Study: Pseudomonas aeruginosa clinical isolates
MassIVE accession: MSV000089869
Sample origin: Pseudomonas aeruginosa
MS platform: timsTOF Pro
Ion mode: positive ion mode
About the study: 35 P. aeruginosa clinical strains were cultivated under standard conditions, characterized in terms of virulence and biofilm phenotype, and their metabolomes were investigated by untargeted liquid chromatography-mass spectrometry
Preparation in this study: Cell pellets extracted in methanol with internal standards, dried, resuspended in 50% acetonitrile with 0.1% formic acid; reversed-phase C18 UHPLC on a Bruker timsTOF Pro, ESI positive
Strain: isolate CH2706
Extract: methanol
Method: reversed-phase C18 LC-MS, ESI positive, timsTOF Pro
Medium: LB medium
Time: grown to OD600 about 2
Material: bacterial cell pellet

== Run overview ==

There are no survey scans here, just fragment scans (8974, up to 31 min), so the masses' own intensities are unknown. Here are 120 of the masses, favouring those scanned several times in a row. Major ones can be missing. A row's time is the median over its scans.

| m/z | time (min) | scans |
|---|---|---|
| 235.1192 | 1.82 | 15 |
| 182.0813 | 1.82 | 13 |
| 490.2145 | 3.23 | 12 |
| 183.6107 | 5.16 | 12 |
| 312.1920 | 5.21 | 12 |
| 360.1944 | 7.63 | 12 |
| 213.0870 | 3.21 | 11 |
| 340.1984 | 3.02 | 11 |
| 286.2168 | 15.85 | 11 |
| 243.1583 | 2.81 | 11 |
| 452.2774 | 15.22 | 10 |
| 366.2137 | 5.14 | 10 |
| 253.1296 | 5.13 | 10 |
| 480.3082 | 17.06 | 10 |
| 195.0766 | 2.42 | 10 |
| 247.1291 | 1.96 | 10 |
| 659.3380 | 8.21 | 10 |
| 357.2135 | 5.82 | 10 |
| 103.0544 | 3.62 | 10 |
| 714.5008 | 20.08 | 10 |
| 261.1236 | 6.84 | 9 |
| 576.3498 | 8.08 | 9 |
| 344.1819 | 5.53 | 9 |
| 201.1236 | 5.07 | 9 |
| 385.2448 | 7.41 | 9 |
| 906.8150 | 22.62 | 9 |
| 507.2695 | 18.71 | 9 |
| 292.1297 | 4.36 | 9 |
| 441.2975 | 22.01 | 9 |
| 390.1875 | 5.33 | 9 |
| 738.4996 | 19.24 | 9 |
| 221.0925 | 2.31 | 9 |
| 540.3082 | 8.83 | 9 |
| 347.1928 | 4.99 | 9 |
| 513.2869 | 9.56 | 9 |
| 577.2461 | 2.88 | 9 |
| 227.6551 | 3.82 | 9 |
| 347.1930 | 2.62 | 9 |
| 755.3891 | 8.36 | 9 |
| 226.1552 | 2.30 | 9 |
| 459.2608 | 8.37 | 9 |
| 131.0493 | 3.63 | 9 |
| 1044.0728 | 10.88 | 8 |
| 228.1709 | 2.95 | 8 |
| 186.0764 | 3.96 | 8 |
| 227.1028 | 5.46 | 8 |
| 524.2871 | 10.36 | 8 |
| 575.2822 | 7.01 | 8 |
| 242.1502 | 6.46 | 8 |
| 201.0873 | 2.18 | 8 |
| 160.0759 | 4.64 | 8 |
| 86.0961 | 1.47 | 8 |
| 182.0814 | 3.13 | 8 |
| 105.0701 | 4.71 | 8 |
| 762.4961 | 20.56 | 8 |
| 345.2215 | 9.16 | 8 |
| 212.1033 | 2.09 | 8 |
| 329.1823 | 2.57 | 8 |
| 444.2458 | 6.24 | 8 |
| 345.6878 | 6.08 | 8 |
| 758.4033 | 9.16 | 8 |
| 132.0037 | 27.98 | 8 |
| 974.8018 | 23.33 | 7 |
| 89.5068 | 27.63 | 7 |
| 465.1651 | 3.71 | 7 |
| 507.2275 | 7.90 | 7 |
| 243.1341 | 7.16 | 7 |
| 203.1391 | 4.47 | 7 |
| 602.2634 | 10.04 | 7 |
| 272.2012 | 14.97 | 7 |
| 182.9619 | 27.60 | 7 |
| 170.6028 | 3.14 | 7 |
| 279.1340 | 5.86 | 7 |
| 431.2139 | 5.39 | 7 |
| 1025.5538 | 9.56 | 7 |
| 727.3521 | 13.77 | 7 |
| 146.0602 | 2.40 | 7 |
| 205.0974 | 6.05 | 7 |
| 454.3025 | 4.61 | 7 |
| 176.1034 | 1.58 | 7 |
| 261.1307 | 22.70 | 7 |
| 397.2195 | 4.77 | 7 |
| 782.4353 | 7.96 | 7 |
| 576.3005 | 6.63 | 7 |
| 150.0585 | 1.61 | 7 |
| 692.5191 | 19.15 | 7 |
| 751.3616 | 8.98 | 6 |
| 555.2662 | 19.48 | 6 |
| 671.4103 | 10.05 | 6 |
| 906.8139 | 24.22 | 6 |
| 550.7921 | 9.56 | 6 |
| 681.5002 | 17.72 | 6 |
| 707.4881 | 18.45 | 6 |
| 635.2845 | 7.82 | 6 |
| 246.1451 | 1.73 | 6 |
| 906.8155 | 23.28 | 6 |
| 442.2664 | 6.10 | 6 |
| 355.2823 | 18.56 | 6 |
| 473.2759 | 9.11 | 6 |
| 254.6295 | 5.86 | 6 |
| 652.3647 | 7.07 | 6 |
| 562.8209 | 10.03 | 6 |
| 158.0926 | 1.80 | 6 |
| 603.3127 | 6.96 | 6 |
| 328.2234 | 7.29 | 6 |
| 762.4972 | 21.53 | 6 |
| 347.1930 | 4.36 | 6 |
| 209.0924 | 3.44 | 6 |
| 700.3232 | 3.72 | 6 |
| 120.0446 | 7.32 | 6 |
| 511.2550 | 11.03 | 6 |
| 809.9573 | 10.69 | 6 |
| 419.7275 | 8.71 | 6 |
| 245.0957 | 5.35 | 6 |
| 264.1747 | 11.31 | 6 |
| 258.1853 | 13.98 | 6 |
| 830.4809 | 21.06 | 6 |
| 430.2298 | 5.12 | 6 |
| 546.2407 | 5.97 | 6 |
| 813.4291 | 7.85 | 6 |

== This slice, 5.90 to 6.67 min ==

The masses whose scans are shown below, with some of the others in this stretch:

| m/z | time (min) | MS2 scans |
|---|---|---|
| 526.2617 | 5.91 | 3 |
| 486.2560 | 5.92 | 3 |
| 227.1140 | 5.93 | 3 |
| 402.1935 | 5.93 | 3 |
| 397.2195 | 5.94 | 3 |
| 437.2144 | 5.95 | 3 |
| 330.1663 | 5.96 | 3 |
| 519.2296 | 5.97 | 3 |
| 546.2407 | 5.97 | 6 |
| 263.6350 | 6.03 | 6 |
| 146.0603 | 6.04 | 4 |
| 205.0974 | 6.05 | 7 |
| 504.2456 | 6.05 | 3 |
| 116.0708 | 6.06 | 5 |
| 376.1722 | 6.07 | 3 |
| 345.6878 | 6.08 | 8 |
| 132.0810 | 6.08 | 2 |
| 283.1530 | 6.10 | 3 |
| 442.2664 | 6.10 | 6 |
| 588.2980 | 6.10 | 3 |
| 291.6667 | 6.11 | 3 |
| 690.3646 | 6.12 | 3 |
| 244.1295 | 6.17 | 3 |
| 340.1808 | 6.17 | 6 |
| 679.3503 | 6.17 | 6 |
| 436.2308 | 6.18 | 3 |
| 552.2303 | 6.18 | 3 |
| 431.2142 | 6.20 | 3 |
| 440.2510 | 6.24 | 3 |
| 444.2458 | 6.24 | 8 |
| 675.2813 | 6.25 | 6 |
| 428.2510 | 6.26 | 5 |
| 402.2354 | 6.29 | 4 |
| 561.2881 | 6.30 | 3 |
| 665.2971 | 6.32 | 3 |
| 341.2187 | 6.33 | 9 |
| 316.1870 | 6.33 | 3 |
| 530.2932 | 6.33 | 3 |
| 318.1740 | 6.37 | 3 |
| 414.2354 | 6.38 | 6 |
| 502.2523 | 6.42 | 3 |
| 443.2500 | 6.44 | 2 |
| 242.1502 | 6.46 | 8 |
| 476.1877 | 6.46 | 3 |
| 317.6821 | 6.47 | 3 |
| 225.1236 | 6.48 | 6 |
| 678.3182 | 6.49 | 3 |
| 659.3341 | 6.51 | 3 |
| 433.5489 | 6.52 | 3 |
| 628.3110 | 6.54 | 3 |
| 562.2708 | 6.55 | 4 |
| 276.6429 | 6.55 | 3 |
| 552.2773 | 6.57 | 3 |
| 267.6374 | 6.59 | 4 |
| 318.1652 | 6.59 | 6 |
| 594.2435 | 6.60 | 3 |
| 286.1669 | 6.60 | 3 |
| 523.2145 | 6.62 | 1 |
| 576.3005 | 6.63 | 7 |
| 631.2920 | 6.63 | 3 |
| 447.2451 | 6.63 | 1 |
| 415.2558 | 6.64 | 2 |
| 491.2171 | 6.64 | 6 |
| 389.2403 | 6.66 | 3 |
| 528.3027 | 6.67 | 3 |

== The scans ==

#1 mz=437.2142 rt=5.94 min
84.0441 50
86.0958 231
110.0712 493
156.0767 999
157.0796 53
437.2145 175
Ion formula C19H29N6O6+; adduct and structure open. Likely class: Polypeptides.
Fragment ions: 84.0441 C4H6NO+; 86.0958 C5H12N+; 110.0712 C5H8N3+; 156.0767 C6H10N3O2+; 437.2145 C19H29N6O6+ precursor

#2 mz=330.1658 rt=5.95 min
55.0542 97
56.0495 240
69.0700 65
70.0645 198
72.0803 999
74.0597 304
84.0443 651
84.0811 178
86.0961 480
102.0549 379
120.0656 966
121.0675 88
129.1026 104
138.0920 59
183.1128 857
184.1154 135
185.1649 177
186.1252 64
Ion formula C14H24N3O6+; adduct and structure open.
Fragment ions: 55.0542 C4H7+; 56.0495 C3H6N+; 69.0700 C5H9+; 70.0645 C4H8N+; 72.0803 C4H10N+; 74.0597 C3H8NO+; 84.0443 C4H6NO+; 84.0811 C5H10N+; 86.0961 C5H12N+; 102.0549 C4H8NO2+; 120.0656 C4H10NO3+; 129.1026 C6H13N2O+; 138.0920 C8H12NO+; 183.1128 C9H15N2O2+; 185.1649 C10H21N2O+

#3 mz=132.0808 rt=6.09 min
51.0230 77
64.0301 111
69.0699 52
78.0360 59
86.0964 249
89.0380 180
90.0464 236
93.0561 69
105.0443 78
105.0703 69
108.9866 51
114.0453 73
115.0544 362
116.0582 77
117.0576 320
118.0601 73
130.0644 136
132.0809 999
Ion formula C9H10N+; adduct and structure open.
Fragment ions: 51.0230 C4H3+ (loss of C5H7N); 64.0301 C5H4+•; 89.0380 C7H5+ (loss of C2H5N); 90.0464 C7H6+•; 105.0703 C8H9+ (loss of HCN); 115.0544 C9H7+ (loss of NH3); 117.0576 C8H7N+•; 132.0809 C9H10N+ precursor

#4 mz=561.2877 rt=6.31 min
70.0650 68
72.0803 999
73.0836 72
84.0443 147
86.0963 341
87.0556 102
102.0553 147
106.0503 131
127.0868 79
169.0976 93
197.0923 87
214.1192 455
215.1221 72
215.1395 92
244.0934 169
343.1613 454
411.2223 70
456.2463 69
Likely formula C23H40N6O10 ([M+H]+, ion C23H41N6O10+). Likely class: Carboxylic acids and derivatives.
Fragment ions: 70.0650 C4H8N+; 72.0803 C4H10N+; 84.0443 C4H6NO+; 86.0963 C5H12N+; 87.0556 C3H7N2O+; 102.0553 C4H8NO2+; 106.0503 C3H8NO3+; 127.0868 C6H11N2O+; 169.0976 C8H13N2O2+; 197.0923 C9H13N2O3+; 214.1192 C9H16N3O3+; 215.1395 C10H19N2O3+; 244.0934 C9H14N3O5+; 411.2223 C18H35O10+; 456.2463 C20H34N5O7+

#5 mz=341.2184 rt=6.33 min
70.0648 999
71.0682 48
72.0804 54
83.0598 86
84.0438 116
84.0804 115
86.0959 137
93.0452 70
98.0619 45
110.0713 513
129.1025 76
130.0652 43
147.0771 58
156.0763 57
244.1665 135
Likely formula C16H28N4O4 ([M+H]+, ion C16H29N4O4+).
Fragment ions: 70.0648 C4H8N+; 72.0804 C4H10N+; 83.0598 C4H7N2+; 84.0438 C4H6NO+; 84.0804 C5H10N+; 86.0959 C5H12N+; 93.0452 C5H5N2+; 110.0713 C5H8N3+; 129.1025 C6H13N2O+; 130.0652 C9H8N+; 147.0771 C5H11N2O3+; 156.0763 C6H10N3O2+; 244.1665 C11H22N3O3+ (loss of C5H7NO)

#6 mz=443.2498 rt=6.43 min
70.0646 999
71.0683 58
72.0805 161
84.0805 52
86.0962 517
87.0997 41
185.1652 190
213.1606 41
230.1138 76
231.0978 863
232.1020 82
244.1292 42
Likely formula C20H34N4O7 ([M+H]+, ion C20H35N4O7+).
Fragment ions: 70.0646 C4H8N+; 72.0805 C4H10N+; 84.0805 C5H10N+; 86.0962 C5H12N+; 185.1652 C10H21N2O+; 213.1606 C11H21N2O2+; 230.1138 C9H16N3O4+; 231.0978 C9H15N2O5+; 244.1292 C10H18N3O4+

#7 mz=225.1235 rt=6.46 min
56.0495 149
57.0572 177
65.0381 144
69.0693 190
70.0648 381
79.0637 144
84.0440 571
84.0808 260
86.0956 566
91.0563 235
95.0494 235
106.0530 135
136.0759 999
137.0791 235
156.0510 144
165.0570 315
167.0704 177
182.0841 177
Ion formula C11H17N2O3+; adduct and structure open.
Fragment ions: 56.0495 C3H6N+; 65.0381 C5H5+; 69.0693 C5H9+; 70.0648 C4H8N+; 84.0440 C4H6NO+; 84.0808 C5H10N+; 86.0956 C5H12N+; 95.0494 C6H7O+; 106.0530 C6H6N2+•; 136.0759 C8H10NO+ (loss of C3H7NO2); 167.0704 C9H11O3+ (loss of C2H6N2)

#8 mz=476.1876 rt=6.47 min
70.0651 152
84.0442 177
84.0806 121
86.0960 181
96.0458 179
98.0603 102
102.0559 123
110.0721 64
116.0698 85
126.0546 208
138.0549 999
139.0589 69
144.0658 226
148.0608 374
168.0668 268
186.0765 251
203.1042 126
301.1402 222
Formula C19H29N3O11, ion [M+H]+. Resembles (anNAM)-Ae (C1(O)C2COC(O2)C(NC(C)=O)C1OC(C)C(=O)NC(C)C(=O)NC(CCC(=O)O)C(=O)O) but not peak for peak; possibly an isomer. Belongs to Organic acids and derivatives > Carboxylic acids and derivatives.
Fragment ions: 84.0806 C5H10N+; 98.0603 C5H8NO+; 102.0559 C4H8NO2+; 116.0698 C5H10NO2+; 126.0546 C6H8NO2+; 138.0549 C7H8NO2+; 144.0658 C6H10NO3+; 148.0608 C5H10NO4+; 186.0765 C8H12NO4+; 301.1402 C13H21N2O6+

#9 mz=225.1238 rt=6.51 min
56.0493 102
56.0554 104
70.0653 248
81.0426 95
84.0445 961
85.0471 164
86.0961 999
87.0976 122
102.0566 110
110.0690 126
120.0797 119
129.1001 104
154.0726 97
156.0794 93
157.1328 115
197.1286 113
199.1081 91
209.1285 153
Likely formula C11H16N2O3 ([M+H]+, ion C11H17N2O3+).
Possible structures (probability): Pyroglutamylleucine, CC(C)CC(NC(=O)C1CCC(=O)N1)C(=O)O as [M+H-H2O]+ (0.11); O=C1CCC(C(=O)N2CC(O)(C3CC3)C2)N1 as [M+H]+ (0.04); none of these (0.85)
Fragment ions: 56.0493 C3H6N+; 70.0653 C4H8N+; 84.0445 C4H6NO+; 86.0961 C5H12N+; 197.1286 C10H17N2O2+ (loss of CO); 199.1081 C9H15N2O3+ (loss of C2H2)

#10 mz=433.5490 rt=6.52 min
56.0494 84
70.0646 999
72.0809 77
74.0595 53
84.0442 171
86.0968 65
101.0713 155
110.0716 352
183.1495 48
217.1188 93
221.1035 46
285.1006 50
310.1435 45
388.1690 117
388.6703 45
Low-mass fragments fit 110.0716 C5H8N3+, 101.0713 C4H9N2O+, 86.0968 C5H12N+, 84.0442 C4H6NO+, 72.0809 C4H10N+, 56.0494 C3H6N+. Commonly read as 110.0716 (histidine immonium), 84.0442 (glutamate or glutamine fragment), though other structures fit.

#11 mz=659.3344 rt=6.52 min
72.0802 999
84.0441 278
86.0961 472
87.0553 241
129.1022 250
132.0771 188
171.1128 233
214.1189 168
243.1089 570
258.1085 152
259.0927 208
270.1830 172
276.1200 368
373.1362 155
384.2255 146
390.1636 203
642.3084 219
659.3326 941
Neutral losses: NH3 to 642.3084. Low-mass fragments fit 171.1128 C8H15N2O2+, 129.1022 C6H13N2O+, 87.0553 C3H7N2O+, 86.0961 C5H12N+, 84.0441 C4H6NO+. Commonly read as 86.0961 (leucine or isoleucine immonium), 84.0441 (glutamate or glutamine fragment), though other structures fit.

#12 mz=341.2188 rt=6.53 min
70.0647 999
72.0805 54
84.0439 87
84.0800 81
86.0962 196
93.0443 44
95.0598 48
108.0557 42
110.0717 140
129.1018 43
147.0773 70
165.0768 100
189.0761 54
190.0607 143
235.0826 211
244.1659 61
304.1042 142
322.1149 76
Tentatively prolylprolyllysine, NCCCCC(NC(=O)C1CCCN1C(=O)C1CCCN1)C(=O)O or a related isomer (C16H28N4O4, [M+H]+).
Fragment ions: 70.0647 C4H8N+; 72.0805 C4H10N+; 84.0439 C4H6NO+; 84.0800 C5H10N+; 86.0962 C5H12N+; 93.0443 C5H5N2+; 95.0598 C5H7N2+; 108.0557 C5H6N3+; 110.0717 C5H8N3+; 129.1018 C6H13N2O+; 147.0773 C5H11N2O3+; 165.0768 C7H9N4O+; 244.1659 C11H22N3O3+ (loss of C5H7NO)

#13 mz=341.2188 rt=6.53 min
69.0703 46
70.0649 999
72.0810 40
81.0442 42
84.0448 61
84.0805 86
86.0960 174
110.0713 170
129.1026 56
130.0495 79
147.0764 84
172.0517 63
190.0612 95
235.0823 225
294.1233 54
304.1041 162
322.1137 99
Tentatively prolylprolyllysine, NCCCCC(NC(=O)C1CCCN1C(=O)C1CCCN1)C(=O)O or a related isomer (C16H28N4O4, [M+H]+).
Fragment ions: 69.0703 C5H9+; 70.0649 C4H8N+; 72.0810 C4H10N+; 81.0442 C4H5N2+; 84.0448 C4H6NO+; 84.0805 C5H10N+; 86.0960 C5H12N+; 110.0713 C5H8N3+; 129.1026 C6H13N2O+; 130.0495 C5H8NO3+; 147.0764 C5H11N2O3+

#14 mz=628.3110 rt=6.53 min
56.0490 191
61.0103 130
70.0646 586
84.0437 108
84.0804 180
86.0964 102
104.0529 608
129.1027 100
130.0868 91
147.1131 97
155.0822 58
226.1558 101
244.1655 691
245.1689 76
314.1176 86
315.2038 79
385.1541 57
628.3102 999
Likely formula C27H45N7O8S ([M+H]+, ion C27H46N7O8S+).
Possible structures for C27H45N7O8S [M+H]+ (probability): CSCCC(NC(=O)C(C)NC(=O)C1CCC(=O)N1)C(=O)NC(C)C(=O)N1CCCC1C(=O)NC(CCCCN)C(=O)O (in silico) (0.14); none of these (0.86)
Fragment ions: 56.0490 C3H6N+; 61.0103 C2H5S+; 70.0646 C4H8N+; 84.0437 C4H6NO+; 84.0804 C5H10N+; 86.0964 C5H12N+; 104.0529 C4H10NS+; 129.1027 C6H13N2O+; 130.0868 C6H12NO2+; 147.1131 C6H15N2O2+; 155.0822 C7H11N2O2+; 226.1558 C11H20N3O2+; 244.1655 C11H22N3O3+; 315.2038 C14H27N4O4+; 385.1541 C16H25N4O5S+; 628.3102 C27H46N7O8S+ precursor

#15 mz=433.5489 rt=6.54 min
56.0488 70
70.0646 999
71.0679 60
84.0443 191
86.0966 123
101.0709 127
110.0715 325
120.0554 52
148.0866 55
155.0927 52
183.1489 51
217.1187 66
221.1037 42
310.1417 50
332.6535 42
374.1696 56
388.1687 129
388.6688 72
Low-mass fragments fit 155.0927 C6H11N4O+, 148.0866 C8H10N3+, 120.0554 C6H6N3+, 110.0715 C5H8N3+, 101.0709 C4H9N2O+, 86.0966 C5H12N+, 84.0443 C4H6NO+, 70.0646 C4H8N+. Commonly read as 110.0715 (histidine immonium), 84.0443 (glutamate or glutamine fragment), 70.0646 (proline immonium), though other structures fit.

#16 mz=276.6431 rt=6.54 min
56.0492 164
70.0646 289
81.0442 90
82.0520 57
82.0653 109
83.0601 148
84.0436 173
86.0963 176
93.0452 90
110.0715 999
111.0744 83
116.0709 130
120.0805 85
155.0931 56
Low-mass fragments fit 56.0492 C3H6N+.

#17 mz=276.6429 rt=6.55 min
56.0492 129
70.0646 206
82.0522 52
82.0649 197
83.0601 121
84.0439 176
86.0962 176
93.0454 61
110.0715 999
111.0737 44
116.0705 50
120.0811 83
Low-mass fragments fit 70.0646 C4H8N+, 56.0492 C3H6N+. Commonly read as 70.0646 (proline immonium), though other structures fit.

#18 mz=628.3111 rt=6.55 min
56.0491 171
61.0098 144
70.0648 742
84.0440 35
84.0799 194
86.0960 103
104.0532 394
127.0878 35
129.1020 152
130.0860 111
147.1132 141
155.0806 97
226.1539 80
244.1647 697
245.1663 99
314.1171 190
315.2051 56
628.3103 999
Likely formula C27H45N7O8S ([M+H]+, ion C27H46N7O8S+). Likely class: Polypeptides.
Possible structures for C27H45N7O8S [M+H]+ (probability): CSCCC(NC(=O)C(C)NC(=O)C1CCC(=O)N1)C(=O)NC(C)C(=O)N1CCCC1C(=O)NC(CCCCN)C(=O)O (in silico) (0.14); none of these (0.86)
Fragment ions: 56.0491 C3H6N+; 61.0098 C2H5S+; 70.0648 C4H8N+; 84.0440 C4H6NO+; 84.0799 C5H10N+; 86.0960 C5H12N+; 104.0532 C4H10NS+; 129.1020 C6H13N2O+; 130.0860 C6H12NO2+; 147.1132 C6H15N2O2+; 155.0806 C5H9N5O+•; 226.1539 C9H18N6O+•; 628.3103 C27H46N7O8S+ precursor

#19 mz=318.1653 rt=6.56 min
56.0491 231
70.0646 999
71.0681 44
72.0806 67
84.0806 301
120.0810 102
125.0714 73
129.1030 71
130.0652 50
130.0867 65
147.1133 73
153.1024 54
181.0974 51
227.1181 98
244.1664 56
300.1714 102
Low-mass fragments fit 153.1024 C8H13N2O+, 147.1133 C6H15N2O2+, 130.0867 C6H12NO2+, 125.0714 C6H9N2O+, 120.0810 C8H10N+, 84.0806 C5H10N+, 72.0806 C4H10N+, 70.0646 C4H8N+, 56.0491 C3H6N+. Commonly read as 84.0806 (lysine or pipecolate immonium), 70.0646 (proline immonium), though other structures fit. Tentative formulas, best first: C15H29NO2PS+ 0.21; C13H24N3O6+ 0.09.

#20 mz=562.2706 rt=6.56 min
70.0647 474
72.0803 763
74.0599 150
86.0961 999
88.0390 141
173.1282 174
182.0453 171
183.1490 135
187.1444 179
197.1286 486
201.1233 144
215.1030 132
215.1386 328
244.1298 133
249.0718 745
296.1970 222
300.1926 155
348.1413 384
Likely formula C23H39N5O11 ([M+H]+, ion C23H40N5O11+).
Fragment ions: 70.0647 C4H8N+; 72.0803 C4H10N+; 74.0599 C3H8NO+; 86.0961 C5H12N+; 88.0390 C3H6NO2+; 173.1282 C8H17N2O2+; 182.0453 C8H8NO4+; 183.1490 C10H19N2O+; 187.1444 C9H19N2O2+; 197.1286 C10H17N2O2+; 201.1233 C9H17N2O3+; 215.1030 C9H15N2O4+; 215.1386 C10H19N2O3+; 244.1298 C10H18N3O4+; 249.0718 C8H13N2O7+; 296.1970 C15H26N3O3+; 300.1926 C14H26N3O4+; 348.1413 C13H22N3O8+

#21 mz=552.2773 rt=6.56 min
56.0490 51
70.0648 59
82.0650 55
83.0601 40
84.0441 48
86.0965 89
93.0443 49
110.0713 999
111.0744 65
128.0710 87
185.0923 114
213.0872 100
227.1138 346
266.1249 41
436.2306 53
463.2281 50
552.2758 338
Best ion formula, uncertain: C24H38N7O8+. Likely class: Polypeptides.
Fragment ions: 56.0490 C3H6N+; 70.0648 C4H8N+; 82.0650 C5H8N+; 83.0601 C4H7N2+; 84.0441 C4H6NO+; 86.0965 C5H12N+; 93.0443 C5H5N2+; 110.0713 C5H8N3+; 128.0710 C6H10NO2+; 185.0923 C8H13N2O3+; 213.0872 C9H13N2O4+; 227.1138 C9H15N4O3+; 266.1249 C11H16N5O3+; 436.2306 C19H30N7O5+; 552.2758 C24H38N7O8+ precursor

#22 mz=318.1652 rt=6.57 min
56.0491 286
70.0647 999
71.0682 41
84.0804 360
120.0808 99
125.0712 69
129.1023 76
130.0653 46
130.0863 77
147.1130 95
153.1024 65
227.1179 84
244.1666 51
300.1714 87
Low-mass fragments fit 153.1024 C8H13N2O+, 147.1130 C6H15N2O2+, 130.0863 C6H12NO2+, 129.1023 C6H13N2O+, 125.0712 C6H9N2O+, 120.0808 C8H10N+, 84.0804 C5H10N+, 70.0647 C4H8N+, 56.0491 C3H6N+. Commonly read as 84.0804 (lysine or pipecolate immonium), 70.0647 (proline immonium), though other structures fit. Tentative formulas, best first: C15H29NO2PS+ 0.21.

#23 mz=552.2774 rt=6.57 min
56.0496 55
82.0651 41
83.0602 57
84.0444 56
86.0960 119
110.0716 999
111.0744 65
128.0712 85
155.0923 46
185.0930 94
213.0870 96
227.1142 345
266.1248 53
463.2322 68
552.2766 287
Best ion formula, uncertain: C24H38N7O8+. Likely class: Polypeptides. This scan alone may not settle the call.
Fragment ions: 56.0496 C3H6N+; 82.0651 C5H8N+; 83.0602 C4H7N2+; 84.0444 C4H6NO+; 86.0960 C5H12N+; 110.0716 C5H8N3+; 128.0712 C6H10NO2+; 155.0923 C6H11N4O+; 185.0930 C8H13N2O3+; 213.0870 C9H13N2O4+; 227.1142 C9H15N4O3+; 266.1248 C11H16N5O3+; 552.2766 C24H38N7O8+ precursor

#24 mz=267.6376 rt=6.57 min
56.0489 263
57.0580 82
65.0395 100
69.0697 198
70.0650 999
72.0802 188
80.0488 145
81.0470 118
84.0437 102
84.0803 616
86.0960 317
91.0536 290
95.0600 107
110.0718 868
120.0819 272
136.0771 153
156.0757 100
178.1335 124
Unassigned.

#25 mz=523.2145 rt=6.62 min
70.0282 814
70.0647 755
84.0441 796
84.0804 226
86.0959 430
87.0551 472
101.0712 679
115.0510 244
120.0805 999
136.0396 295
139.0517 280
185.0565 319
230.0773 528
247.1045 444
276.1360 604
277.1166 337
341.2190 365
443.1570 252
Likely formula C22H30N6O9 ([M+H]+, ion C22H31N6O9+). Likely class: Polypeptides.
Possible structures for C22H30N6O9 [M+H]+ (probability): NC(=O)CCC(NC(=O)C(CC(=O)O)NC(=O)C(N)CC(N)=O)C(=O)NC(Cc1ccccc1)C(=O)O (in silico) (0.08); NC(=O)CCC(NC(=O)C(CC(N)=O)NC(=O)C(N)CC(=O)O)C(=O)NC(Cc1ccccc1)C(=O)O (in silico) (0.05); none of these (0.87)
Fragment ions: 70.0282 C3H4NO+; 70.0647 C4H8N+; 84.0441 C4H6NO+; 84.0804 C5H10N+; 86.0959 C5H12N+; 87.0551 C3H7N2O+; 101.0712 C4H9N2O+; 115.0510 C4H7N2O2+; 120.0805 C8H10N+; 136.0396 C7H6NO2+; 230.0773 C8H12N3O5+; 247.1045 C8H15N4O5+; 276.1360 C16H20O4+•; 443.1570 C21H23N4O7+

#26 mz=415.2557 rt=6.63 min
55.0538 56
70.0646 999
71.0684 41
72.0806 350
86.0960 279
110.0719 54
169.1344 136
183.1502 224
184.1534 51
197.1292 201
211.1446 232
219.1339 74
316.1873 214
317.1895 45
Likely formula C19H34N4O6 ([M+H]+, ion C19H35N4O6+). Likely class: Polypeptides.
Possible structures for C19H34N4O6 [M+H]+ (probability): CC(C)CC(NC(=O)C1CCCN1C(=O)C(N)C(C)C)C(=O)NC(CO)C(=O)O (in silico) (0.08); CCC(C)C(NC(=O)C1CCCN1C(=O)C(N)C(C)C)C(=O)NC(CO)C(=O)O (in silico) (0.06); none of these (0.86)
Fragment ions: 55.0538 C4H7+; 70.0646 C4H8N+; 72.0806 C4H10N+; 86.0960 C5H12N+; 110.0719 C5H8N3+; 169.1344 C9H17N2O+; 183.1502 C10H19N2O+; 197.1292 C10H17N2O2+; 211.1446 C11H19N2O2+; 219.1339 C9H19N2O4+; 316.1873 C14H26N3O5+ (loss of C5H9NO)

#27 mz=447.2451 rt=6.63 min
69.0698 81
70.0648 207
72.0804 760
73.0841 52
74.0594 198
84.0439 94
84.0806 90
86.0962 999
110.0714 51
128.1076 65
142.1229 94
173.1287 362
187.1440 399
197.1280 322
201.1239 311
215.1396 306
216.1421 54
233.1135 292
Likely formula C19H34N4O8 ([M+H]+, ion C19H35N4O8+). Likely class: Polypeptides.
Possible structures for C19H34N4O8 [M+H]+ (probability): CCC(C)C(N)C(=O)NC(C(=O)NC(C(=O)NC(CC(=O)O)C(=O)O)C(C)C)C(C)O (in silico) (0.14); none of these (0.86)
Fragment ions: 69.0698 C5H9+; 70.0648 C4H8N+; 72.0804 C4H10N+; 74.0594 C3H8NO+; 84.0439 C4H6NO+; 84.0806 C5H10N+; 86.0962 C5H12N+; 110.0714 C5H8N3+; 128.1076 C7H14NO+; 142.1229 C8H16NO+; 173.1287 C8H17N2O2+; 187.1440 C9H19N2O2+; 197.1280 C10H17N2O2+; 201.1239 C9H17N2O3+; 215.1396 C10H19N2O3+; 233.1135 C9H17N2O5+

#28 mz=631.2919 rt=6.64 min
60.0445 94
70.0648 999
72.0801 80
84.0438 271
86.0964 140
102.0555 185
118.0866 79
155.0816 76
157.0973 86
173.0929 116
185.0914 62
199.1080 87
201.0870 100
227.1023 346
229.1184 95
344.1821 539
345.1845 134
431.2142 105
Likely formula C26H42N6O12 ([M+H]+, ion C26H43N6O12+). Likely class: Polypeptides.
Fragment ions: 60.0445 C2H6NO+; 70.0648 C4H8N+; 72.0801 C4H10N+; 84.0438 C4H6NO+; 86.0964 C5H12N+; 102.0555 C4H8NO2+; 118.0866 C5H12NO2+; 155.0816 C7H11N2O2+; 157.0973 C7H13N2O2+; 173.0929 C7H13N2O3+; 185.0914 C8H13N2O3+; 199.1080 C9H15N2O3+; 201.0870 C8H13N2O4+; 227.1023 C10H15N2O4+; 229.1184 C10H17N2O4+; 344.1821 C15H26N3O6+

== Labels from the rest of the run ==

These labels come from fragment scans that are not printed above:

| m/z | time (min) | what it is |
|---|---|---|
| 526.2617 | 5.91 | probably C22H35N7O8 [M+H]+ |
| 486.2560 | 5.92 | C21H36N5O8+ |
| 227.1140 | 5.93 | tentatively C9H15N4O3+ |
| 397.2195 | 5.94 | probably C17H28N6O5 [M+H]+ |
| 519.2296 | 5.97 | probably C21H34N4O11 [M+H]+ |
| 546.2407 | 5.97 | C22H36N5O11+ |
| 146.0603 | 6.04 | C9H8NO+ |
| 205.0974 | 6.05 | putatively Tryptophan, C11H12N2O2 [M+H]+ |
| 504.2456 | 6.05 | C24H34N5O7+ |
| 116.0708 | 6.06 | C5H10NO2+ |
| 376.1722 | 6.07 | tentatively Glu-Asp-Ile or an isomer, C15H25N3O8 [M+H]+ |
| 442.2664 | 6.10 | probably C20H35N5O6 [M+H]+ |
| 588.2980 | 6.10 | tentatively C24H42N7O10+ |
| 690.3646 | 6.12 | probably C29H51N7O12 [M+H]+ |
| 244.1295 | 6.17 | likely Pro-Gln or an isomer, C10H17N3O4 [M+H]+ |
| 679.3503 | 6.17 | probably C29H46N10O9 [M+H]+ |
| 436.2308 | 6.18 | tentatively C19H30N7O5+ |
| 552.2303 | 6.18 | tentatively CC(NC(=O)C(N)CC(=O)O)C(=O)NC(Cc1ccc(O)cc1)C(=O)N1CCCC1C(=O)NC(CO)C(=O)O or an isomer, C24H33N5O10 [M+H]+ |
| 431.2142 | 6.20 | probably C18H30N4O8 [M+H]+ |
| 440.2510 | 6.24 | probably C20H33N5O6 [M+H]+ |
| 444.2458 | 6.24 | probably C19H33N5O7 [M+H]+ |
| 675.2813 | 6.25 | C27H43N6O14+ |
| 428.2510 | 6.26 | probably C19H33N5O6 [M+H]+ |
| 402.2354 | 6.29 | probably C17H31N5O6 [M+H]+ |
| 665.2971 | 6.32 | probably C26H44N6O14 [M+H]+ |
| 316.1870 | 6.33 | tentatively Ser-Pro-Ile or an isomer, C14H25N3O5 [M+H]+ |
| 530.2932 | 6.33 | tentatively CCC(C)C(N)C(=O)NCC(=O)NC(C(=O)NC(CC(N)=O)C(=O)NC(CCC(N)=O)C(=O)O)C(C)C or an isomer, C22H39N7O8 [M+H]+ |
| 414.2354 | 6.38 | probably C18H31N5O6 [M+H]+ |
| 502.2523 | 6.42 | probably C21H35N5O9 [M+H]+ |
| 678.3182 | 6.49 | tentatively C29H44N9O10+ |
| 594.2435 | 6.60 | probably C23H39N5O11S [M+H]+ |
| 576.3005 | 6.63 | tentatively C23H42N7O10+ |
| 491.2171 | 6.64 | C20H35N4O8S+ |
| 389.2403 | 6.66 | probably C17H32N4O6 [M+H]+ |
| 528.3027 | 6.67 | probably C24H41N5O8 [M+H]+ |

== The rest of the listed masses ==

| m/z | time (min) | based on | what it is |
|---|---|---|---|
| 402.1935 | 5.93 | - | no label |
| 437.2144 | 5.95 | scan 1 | C19H29N6O6+ |
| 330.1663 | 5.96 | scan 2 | C14H24N3O6+ |
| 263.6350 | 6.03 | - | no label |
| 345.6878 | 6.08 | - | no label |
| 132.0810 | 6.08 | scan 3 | C9H10N+ |
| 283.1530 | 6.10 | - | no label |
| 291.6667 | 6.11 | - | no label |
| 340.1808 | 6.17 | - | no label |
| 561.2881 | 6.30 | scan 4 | probably C23H40N6O10 [M+H]+ |
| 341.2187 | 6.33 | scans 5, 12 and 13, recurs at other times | tentatively prolylprolyllysine or an isomer, C16H28N4O4 [M+H]+ (perhaps background, or a peak's tail) |
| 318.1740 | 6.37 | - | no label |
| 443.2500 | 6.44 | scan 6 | probably C20H34N4O7 [M+H]+ |
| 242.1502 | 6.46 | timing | probably [M+NH4]+ of the molecule that gives 225.1236 (C11H16N2O3) |
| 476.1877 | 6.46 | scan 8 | tentatively (anNAM)-Ae or an isomer, C19H29N3O11 [M+H]+ |
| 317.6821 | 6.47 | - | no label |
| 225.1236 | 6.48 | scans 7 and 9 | probably C11H16N2O3 [M+H]+ |
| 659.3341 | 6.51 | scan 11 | no label |
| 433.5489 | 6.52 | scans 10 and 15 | no label |
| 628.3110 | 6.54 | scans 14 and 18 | probably C27H45N7O8S [M+H]+ |
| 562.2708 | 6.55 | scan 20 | probably C23H39N5O11 [M+H]+ |
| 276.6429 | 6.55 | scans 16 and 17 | no label |
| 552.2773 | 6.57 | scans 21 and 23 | tentatively C24H38N7O8+ |
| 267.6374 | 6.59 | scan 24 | no label |
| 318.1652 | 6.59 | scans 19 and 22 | no label |
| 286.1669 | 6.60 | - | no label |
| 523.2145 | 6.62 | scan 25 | probably C22H30N6O9 [M+H]+ |
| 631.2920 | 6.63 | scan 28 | probably C26H42N6O12 [M+H]+ |
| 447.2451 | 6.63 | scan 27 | probably C19H34N4O8 [M+H]+ |
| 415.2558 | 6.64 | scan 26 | probably C19H34N4O6 [M+H]+ |

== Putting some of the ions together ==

- At 6.48 min, 2 masses probably come from one molecule, C11H16N2O3: 225.1236 [M+H]+ and 242.1502 [M+NH4]+.